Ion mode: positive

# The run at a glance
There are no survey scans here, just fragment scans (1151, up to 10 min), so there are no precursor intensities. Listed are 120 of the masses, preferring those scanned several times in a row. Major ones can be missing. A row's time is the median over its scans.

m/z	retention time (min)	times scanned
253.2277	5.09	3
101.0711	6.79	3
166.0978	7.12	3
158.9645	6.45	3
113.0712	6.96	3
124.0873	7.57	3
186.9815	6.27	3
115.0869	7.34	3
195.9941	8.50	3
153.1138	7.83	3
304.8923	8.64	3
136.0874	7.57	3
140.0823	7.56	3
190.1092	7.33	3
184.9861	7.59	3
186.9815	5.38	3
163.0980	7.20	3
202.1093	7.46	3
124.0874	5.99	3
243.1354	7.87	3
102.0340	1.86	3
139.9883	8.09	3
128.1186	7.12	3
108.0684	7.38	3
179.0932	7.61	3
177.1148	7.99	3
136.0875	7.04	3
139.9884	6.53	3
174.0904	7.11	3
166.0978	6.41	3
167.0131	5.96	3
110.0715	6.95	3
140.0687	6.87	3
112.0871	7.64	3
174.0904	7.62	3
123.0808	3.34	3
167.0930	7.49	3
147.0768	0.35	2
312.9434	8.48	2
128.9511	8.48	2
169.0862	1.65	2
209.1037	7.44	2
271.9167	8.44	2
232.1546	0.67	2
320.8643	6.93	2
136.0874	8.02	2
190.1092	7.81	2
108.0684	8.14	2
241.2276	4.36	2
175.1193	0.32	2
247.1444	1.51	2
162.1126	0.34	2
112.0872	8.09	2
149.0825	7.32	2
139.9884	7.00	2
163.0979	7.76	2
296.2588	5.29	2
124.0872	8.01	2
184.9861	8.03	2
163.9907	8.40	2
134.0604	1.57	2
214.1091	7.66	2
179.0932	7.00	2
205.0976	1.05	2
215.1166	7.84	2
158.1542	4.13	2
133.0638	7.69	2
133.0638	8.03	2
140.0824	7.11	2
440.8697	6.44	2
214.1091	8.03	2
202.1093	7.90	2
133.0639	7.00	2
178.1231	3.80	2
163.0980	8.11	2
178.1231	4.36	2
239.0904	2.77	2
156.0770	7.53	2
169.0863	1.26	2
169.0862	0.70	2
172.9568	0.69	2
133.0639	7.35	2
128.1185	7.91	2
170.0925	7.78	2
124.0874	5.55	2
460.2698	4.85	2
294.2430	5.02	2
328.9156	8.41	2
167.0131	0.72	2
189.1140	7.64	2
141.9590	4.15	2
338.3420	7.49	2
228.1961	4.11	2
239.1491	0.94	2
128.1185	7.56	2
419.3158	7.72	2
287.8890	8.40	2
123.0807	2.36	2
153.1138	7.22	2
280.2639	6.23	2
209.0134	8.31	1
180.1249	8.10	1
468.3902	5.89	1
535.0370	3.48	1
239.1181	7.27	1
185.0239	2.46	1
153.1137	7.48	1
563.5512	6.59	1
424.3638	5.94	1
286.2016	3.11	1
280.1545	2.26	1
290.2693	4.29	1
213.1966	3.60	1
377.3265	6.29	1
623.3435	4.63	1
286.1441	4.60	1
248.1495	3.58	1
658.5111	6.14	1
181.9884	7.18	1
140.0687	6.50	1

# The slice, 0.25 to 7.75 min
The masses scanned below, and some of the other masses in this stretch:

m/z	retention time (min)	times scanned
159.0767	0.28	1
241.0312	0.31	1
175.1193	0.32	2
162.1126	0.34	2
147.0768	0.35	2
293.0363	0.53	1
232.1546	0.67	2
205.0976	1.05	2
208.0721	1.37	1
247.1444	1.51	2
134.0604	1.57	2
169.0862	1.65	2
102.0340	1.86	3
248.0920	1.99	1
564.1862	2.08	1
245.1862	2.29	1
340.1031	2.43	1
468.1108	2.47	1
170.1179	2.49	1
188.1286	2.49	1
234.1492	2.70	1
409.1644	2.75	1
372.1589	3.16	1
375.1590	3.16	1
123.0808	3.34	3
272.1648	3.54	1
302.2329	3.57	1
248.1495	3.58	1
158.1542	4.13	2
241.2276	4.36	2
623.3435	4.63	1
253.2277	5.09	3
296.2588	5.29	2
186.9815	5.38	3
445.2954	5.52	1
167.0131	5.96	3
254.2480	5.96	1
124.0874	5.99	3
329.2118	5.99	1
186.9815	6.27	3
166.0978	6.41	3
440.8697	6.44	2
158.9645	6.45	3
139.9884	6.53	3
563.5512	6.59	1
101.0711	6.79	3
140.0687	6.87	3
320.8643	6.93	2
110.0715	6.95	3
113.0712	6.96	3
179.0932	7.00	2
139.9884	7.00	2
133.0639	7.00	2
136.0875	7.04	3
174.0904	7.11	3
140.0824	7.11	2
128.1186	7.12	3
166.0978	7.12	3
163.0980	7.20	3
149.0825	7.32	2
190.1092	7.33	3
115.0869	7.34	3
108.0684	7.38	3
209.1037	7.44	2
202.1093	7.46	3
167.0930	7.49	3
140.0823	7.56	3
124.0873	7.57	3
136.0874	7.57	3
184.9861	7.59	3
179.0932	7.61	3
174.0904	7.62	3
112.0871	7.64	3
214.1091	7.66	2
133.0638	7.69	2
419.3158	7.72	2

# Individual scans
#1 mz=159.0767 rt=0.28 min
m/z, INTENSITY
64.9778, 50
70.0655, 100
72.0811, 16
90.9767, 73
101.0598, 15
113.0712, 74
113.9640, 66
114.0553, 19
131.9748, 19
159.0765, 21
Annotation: Neutral losses: CH3NO to 114.0553, CH2O2 to 113.0712. Ion C6H11N2O3+, likely [M+H]+ of C6H10N2O3; structure open. Estimated probability 0.88. Likely class: Carboxylic acids and derivatives.

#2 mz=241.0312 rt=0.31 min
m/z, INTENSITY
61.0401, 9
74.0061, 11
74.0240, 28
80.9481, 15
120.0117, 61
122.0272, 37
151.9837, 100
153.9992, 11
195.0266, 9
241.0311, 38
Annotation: Neutral formula C6H12N2O4S2 ([M+H]+); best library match Cystine, SMILES NC(CSSCC(N)C(=O)O)C(=O)O. Class: Organic acids and derivatives / Carboxylic acids and derivatives.

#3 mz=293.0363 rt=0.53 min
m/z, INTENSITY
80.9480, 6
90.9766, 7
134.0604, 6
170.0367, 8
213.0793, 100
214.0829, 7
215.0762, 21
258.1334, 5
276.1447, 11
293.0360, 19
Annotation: Ion C10H14ClN2O4S+, likely [M+H]+ of C10H13ClN2O4S; structure open. Estimated probability 0.95. Likely class: Diazinanes.
Structure candidates for C10H13ClN2O4S [M+H]+, most likely first:
  O=S(=O)(O)Oc1cc(N2CCNCC2)ccc1Cl (in silico) (9%)
  O=S(=O)(O)Oc1ccc(N2CCNCC2)cc1Cl (in silico) (9%)
  not listed (82%)

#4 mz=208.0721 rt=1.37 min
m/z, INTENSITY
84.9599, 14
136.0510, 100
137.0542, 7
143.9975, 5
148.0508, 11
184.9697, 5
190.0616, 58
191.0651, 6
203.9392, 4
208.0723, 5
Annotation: Ion C9H10N3O3+, likely [M+H]+ of C9H9N3O3; structure open. Estimated probability 0.99.
Structure candidates for C9H9N3O3 [M+H]+, most likely first:
  triazolopropionic acid, O=C(O)CCn1nc2ccccn2c1=O (45%)
  not listed (55%)

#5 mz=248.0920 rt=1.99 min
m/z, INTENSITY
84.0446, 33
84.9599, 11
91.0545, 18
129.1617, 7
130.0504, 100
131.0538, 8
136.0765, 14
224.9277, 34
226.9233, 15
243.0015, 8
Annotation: Fragment formulas: 130.0504 C5H8NO3+, 84.0446 C4H6NO+. Composition C13H14NO4+; not identified further. Estimated probability 0.97. Likely class: Carboxylic acids and derivatives.

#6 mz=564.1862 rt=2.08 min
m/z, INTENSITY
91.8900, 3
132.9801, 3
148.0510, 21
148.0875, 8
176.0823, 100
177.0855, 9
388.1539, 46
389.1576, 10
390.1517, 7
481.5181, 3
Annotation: Ion C25H31ClN5O8+, likely [M+H]+ of C25H30ClN5O8; structure open. Estimated probability 0.96.
Structure candidates for C25H30ClN5O8 [M+H]+, most likely first:
  O=C(O)C1OC(Oc2ccc(N3CCN(CCCn4nc5ccccn5c4=O)CC3)cc2Cl)C(O)C(O)C1O (in silico) (21%)
  not listed (79%)

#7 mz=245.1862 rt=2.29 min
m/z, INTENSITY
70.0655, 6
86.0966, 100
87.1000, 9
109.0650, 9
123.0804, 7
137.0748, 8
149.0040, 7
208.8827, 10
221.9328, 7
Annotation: Fragments: 109.0650 C7H9O+, 86.0966 C5H12N+. Ion C12H25N2O3+, likely [M+H]+ of C12H24N2O3; structure open. Estimated probability 0.94. Likely class: Carboxylic acids and derivatives.
Structure candidates for C12H24N2O3 [M+H]+, most likely first:
  Isoleucylisoleucine, CCC(C)C(N)C(=O)NC(C(=O)O)C(C)CC (6%)
  Leucylleucine, CC(C)CC(N)C(=O)NC(CC(C)C)C(=O)O (5%)
  H-Leu-Ile-OH, CCC(C)C(NC(=O)C(N)CC(C)C)C(=O)O (5%)
  H-Ile-Leu-OH, CCC(C)C(N)C(=O)NC(CC(C)C)C(=O)O (4%)
  not listed (80%)

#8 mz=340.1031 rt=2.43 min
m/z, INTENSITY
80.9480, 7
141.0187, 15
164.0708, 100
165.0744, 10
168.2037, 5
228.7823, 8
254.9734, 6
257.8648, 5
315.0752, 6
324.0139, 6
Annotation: Neutral losses: C6H8O6 to 164.0708. By mass alone: 141.0187 C6H5O4+. Formula candidates: C15H18NO8+ 0.49. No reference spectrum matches.

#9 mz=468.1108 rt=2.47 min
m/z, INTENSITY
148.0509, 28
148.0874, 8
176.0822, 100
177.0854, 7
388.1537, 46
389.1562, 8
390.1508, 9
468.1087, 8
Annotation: Ion C19H23ClN5O5S+, likely [M+H]+ of C19H22ClN5O5S; structure open. Estimated probability 0.97. Likely class: Diazinanes.
Structure candidates for C19H22ClN5O5S [M+H]+, most likely first:
  O=c1n(CCCN2CCN(c3ccc(OS(=O)(=O)O)c(Cl)c3)CC2)nc2ccccn12 (in silico) (14%)
  O=c1n(CCCN2CCN(c3ccc(Cl)c(OS(=O)(=O)O)c3)CC2)nc2ccccn12 (in silico) (8%)
  not listed (78%)

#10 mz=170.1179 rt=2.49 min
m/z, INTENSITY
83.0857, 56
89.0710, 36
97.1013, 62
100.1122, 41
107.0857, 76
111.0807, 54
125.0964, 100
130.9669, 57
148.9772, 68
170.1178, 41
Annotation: Assigned product ions: 125.0964 C8H13O+, 107.0857 C8H11+. Composition C9H16NO2+; not identified further. Estimated probability 1.00.

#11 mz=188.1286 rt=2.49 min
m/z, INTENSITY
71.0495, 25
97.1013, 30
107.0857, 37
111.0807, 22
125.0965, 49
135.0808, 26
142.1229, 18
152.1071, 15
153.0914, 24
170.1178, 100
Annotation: Neutral losses: H2O to 170.1178, H2O + NH3 to 153.0914, 2 H2O to 152.1071, CH2O2 to 142.1229. [M+H]+ of C9H17NO3; best candidate, uncertain: 9-amino-9-oxononanoic acid, NC(=O)CCCCCCCC(=O)O. Estimated probability 0.51.
Structure candidates for C9H17NO3 [M+H]+, most likely first:
  9-amino-9-oxononanoic acid, NC(=O)CCCCCCCC(=O)O (51%)
  8-amino-7-oxononanoic acid, CC(N)C(=O)CCCCCC(=O)O (7%)
  8-amino-2-methyl-8-oxooctanoic acid, CC(CCCCCC(N)=O)C(=O)O (5%)
  not listed (37%)

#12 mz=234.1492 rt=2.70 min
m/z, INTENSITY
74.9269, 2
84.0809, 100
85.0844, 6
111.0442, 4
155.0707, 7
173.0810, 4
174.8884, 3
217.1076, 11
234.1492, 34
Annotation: Composition C14H20NO2+; not identified further. Estimated probability 0.96.

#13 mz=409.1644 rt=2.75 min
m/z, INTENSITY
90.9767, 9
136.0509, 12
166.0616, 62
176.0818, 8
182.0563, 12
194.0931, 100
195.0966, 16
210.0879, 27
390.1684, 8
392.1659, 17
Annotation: Formula: undetermined. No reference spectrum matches.

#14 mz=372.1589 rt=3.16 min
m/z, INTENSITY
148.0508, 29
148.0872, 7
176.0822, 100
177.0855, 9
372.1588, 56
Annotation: C19H22ClN5O, seen as [M+H]+; assigned to Trazodone, O=c1n(CCCN2CCN(c3cccc(Cl)c3)CC2)nc2ccccn12. Estimated probability 1.00. Likely class: Diazinanes.
Structure candidates for C19H22ClN5O [M+H]+, most likely first:
  Trazodone, O=c1n(CCCN2CCN(c3cccc(Cl)c3)CC2)nc2ccccn12 (100%)
  not listed (0%)

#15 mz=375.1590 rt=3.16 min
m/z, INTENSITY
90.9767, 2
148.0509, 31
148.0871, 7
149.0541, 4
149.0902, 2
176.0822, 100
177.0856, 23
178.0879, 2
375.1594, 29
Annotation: By mass alone: 148.0871 C8H10N3+. Formula candidates: C19H24ClN4O2+ 0.19. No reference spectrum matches.

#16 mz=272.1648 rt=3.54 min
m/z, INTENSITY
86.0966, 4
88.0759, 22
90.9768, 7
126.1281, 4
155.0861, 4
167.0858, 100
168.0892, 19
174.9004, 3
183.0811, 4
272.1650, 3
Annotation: Assigned product ions: 167.0858 C13H11+, 88.0759 C4H10NO+. C17H21NO2, seen as [M+H]+; assigned to Diphenhydramine-N-oxide, C[N+](C)([O-])CCOC(c1ccccc1)c1ccccc1. Estimated probability 0.91. Likely class: Benzene and substituted derivatives.
Structure candidates for C17H21NO2 [M+H]+, most likely first:
  Diphenhydramine-N-oxide, C[N+](C)([O-])CCOC(c1ccccc1)c1ccccc1 (91%)
  not listed (9%)

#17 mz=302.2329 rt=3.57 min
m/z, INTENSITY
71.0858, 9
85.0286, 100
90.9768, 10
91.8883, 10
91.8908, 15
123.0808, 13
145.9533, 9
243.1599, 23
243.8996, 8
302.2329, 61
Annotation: Composition C16H32NO4+; not identified further. Estimated probability 0.96.

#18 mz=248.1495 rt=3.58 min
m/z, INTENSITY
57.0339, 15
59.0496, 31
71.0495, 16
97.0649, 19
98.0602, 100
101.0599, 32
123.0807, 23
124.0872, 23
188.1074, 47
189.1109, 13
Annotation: Ion formula probably C11H22NO5+. Estimated probability 0.55.

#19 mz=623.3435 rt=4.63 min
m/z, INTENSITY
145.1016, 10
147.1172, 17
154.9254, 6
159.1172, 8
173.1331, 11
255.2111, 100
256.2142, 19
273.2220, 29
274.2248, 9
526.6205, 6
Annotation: Ion C33H51O11+, likely [M+H]+ of C33H50O11; structure open. Estimated probability 0.92. Likely class: Steroids and steroid derivatives.
Structure candidates for C33H50O11 [M+H]+, most likely first:
  CC1C2C(CC3C4CCC5CC(OC6OC(C(=O)O)C(O)C(O)C6O)CCC5(C)C4CCC32C)OC12CCC(C(=O)O)CO2 (in silico) (14%)
  not listed (86%)

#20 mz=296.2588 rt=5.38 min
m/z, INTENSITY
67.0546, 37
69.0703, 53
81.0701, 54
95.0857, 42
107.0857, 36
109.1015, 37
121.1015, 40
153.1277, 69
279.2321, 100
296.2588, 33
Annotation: Fragments: 279.2321 C18H31O2+, 153.1277 C10H17O+, 121.1015 C9H13+, 95.0857 C7H11+, 81.0701 C6H9+, 69.0703 C5H9+. Composition C18H34NO2+; not identified further. Estimated probability 1.00.

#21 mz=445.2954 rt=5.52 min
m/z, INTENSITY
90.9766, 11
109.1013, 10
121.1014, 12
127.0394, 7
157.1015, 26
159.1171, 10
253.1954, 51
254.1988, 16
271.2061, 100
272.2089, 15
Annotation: Ion C27H41O5+, likely [M+H]+ of C27H40O5; structure open. Estimated probability 0.94.

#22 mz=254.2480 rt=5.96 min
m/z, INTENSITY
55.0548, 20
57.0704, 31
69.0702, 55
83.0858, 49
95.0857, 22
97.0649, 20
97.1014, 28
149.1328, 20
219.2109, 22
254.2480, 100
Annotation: Assigned ions: 83.0858 C6H11+, 69.0702 C5H9+. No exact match. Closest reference: FA 22:1 amide ([M+H]+ 338.3417), shifted by -84.0939 (-C6H12). (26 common, 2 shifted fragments) Ion C16H32NO+, neutral C16H31NO. Suggests C6H12 fewer (shorter chain). Treat the relationship as a lead only.

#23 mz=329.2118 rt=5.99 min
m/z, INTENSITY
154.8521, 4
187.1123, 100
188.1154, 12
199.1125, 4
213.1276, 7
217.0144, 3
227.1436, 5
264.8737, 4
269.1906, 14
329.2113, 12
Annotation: Ion C21H29O3+, likely [M+H]+ of C21H28O3; structure open. Estimated probability 0.96.
Structure candidates for C21H28O3 [M+H]+, most likely first:
  methyl 7-oxodehydroabietate, COC(=O)C1(C)CCCC2(C)c3ccc(C(C)C)cc3C(=O)CC12 (49%)
  COC(=O)C1(C)CCCC2(C)c3cc(O)c(C(C)C)cc3C=CC12 (14%)
  C=C(C)c1cc(O)cc2c1CCC1C(C)(C(=O)OC)CCCC21C (6%)
  not listed (31%)

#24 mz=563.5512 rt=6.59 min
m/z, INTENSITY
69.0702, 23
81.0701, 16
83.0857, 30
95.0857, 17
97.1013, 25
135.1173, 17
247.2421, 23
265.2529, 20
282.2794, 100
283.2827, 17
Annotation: Composition C36H71N2O2+; not identified further. Estimated probability 1.00. Likely class: Fatty Acyls.

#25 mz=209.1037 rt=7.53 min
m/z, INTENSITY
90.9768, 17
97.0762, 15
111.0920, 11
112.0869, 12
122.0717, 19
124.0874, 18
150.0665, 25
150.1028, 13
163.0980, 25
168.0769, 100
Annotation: Peaks explained: 168.0769 C7H10N3O2+, 163.0980 C8H11N4+, 150.0665 C7H8N3O+. Composition C9H13N4O2+; not identified further. Estimated probability 0.94.

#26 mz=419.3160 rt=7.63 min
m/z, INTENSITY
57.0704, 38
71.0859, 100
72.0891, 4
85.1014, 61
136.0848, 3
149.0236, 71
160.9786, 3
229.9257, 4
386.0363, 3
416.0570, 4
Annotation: Formula C26H42O4 ([M+H]+), rings plus double bonds: 6. No structure assigned.

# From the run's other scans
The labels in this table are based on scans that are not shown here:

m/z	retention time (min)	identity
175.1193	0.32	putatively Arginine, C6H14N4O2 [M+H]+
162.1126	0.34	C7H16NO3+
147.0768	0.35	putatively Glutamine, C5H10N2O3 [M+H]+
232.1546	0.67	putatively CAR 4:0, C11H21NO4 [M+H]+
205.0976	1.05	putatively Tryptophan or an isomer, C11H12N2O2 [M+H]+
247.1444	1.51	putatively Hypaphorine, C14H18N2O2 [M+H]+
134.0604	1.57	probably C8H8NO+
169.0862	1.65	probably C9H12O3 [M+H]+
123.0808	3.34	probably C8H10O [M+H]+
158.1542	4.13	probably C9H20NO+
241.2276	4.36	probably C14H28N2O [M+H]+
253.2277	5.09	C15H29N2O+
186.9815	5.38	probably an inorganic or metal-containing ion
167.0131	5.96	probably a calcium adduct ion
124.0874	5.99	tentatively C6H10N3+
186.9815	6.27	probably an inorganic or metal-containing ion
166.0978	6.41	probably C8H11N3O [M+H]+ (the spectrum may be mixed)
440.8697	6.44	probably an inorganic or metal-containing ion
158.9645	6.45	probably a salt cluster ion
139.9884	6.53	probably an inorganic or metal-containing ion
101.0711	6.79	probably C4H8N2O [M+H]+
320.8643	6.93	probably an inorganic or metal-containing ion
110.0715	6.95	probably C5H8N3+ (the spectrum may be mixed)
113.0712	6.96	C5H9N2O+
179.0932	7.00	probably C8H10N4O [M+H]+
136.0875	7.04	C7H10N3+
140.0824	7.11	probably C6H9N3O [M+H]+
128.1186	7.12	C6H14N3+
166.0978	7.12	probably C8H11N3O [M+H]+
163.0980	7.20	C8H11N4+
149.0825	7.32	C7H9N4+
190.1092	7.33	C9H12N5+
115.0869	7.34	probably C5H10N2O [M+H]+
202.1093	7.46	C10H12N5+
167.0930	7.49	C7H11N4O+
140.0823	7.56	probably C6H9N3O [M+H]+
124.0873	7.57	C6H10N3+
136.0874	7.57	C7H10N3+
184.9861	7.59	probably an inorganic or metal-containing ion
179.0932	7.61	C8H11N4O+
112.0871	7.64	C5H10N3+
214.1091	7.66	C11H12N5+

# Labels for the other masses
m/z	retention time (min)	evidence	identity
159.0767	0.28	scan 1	probably C6H10N2O3 [M+H]+
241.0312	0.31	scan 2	putatively Cystine, C6H12N2O4S2 [M+H]+
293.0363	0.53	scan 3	probably C10H13ClN2O4S [M+H]+
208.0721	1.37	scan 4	probably C9H9N3O3 [M+H]+
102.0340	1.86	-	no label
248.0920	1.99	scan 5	C13H14NO4+
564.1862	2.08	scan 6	probably C25H30ClN5O8 [M+H]+
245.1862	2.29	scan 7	probably C12H24N2O3 [M+H]+
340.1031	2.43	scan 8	no label
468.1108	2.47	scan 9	probably C19H22ClN5O5S [M+H]+
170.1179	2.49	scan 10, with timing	probably [M+H-H2O]+ of the molecule that gives 188.1286 (tentatively 9-amino-9-oxononanoic acid)
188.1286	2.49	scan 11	tentatively 9-amino-9-oxononanoic acid, C9H17NO3 [M+H]+
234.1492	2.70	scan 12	C14H20NO2+
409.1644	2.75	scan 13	no label
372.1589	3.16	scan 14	Trazodone, C19H22ClN5O [M+H]+
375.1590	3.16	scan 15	no label
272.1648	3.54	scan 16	Diphenhydramine-N-oxide, C17H21NO2 [M+H]+
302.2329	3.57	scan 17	C16H32NO4+
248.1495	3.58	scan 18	tentatively C11H22NO5+
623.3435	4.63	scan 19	probably C33H50O11 [M+H]+
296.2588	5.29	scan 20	C18H34NO2+
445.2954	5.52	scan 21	probably C27H40O5 [M+H]+
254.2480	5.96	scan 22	probably C16H31NO [M+H]+
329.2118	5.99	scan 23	probably C21H28O3 [M+H]+
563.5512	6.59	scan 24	C36H71N2O2+
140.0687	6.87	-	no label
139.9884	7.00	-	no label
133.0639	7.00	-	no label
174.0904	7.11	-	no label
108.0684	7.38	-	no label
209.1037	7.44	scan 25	C9H13N4O2+
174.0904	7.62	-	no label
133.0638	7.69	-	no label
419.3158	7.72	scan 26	probably C26H42O4 [M+H]+

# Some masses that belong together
- At 2.49 min, 2 masses probably come from one molecule, tentatively 9-amino-9-oxononanoic acid (C9H17NO3): 188.1286 [M+H]+ and 170.1179 [M+H-H2O]+.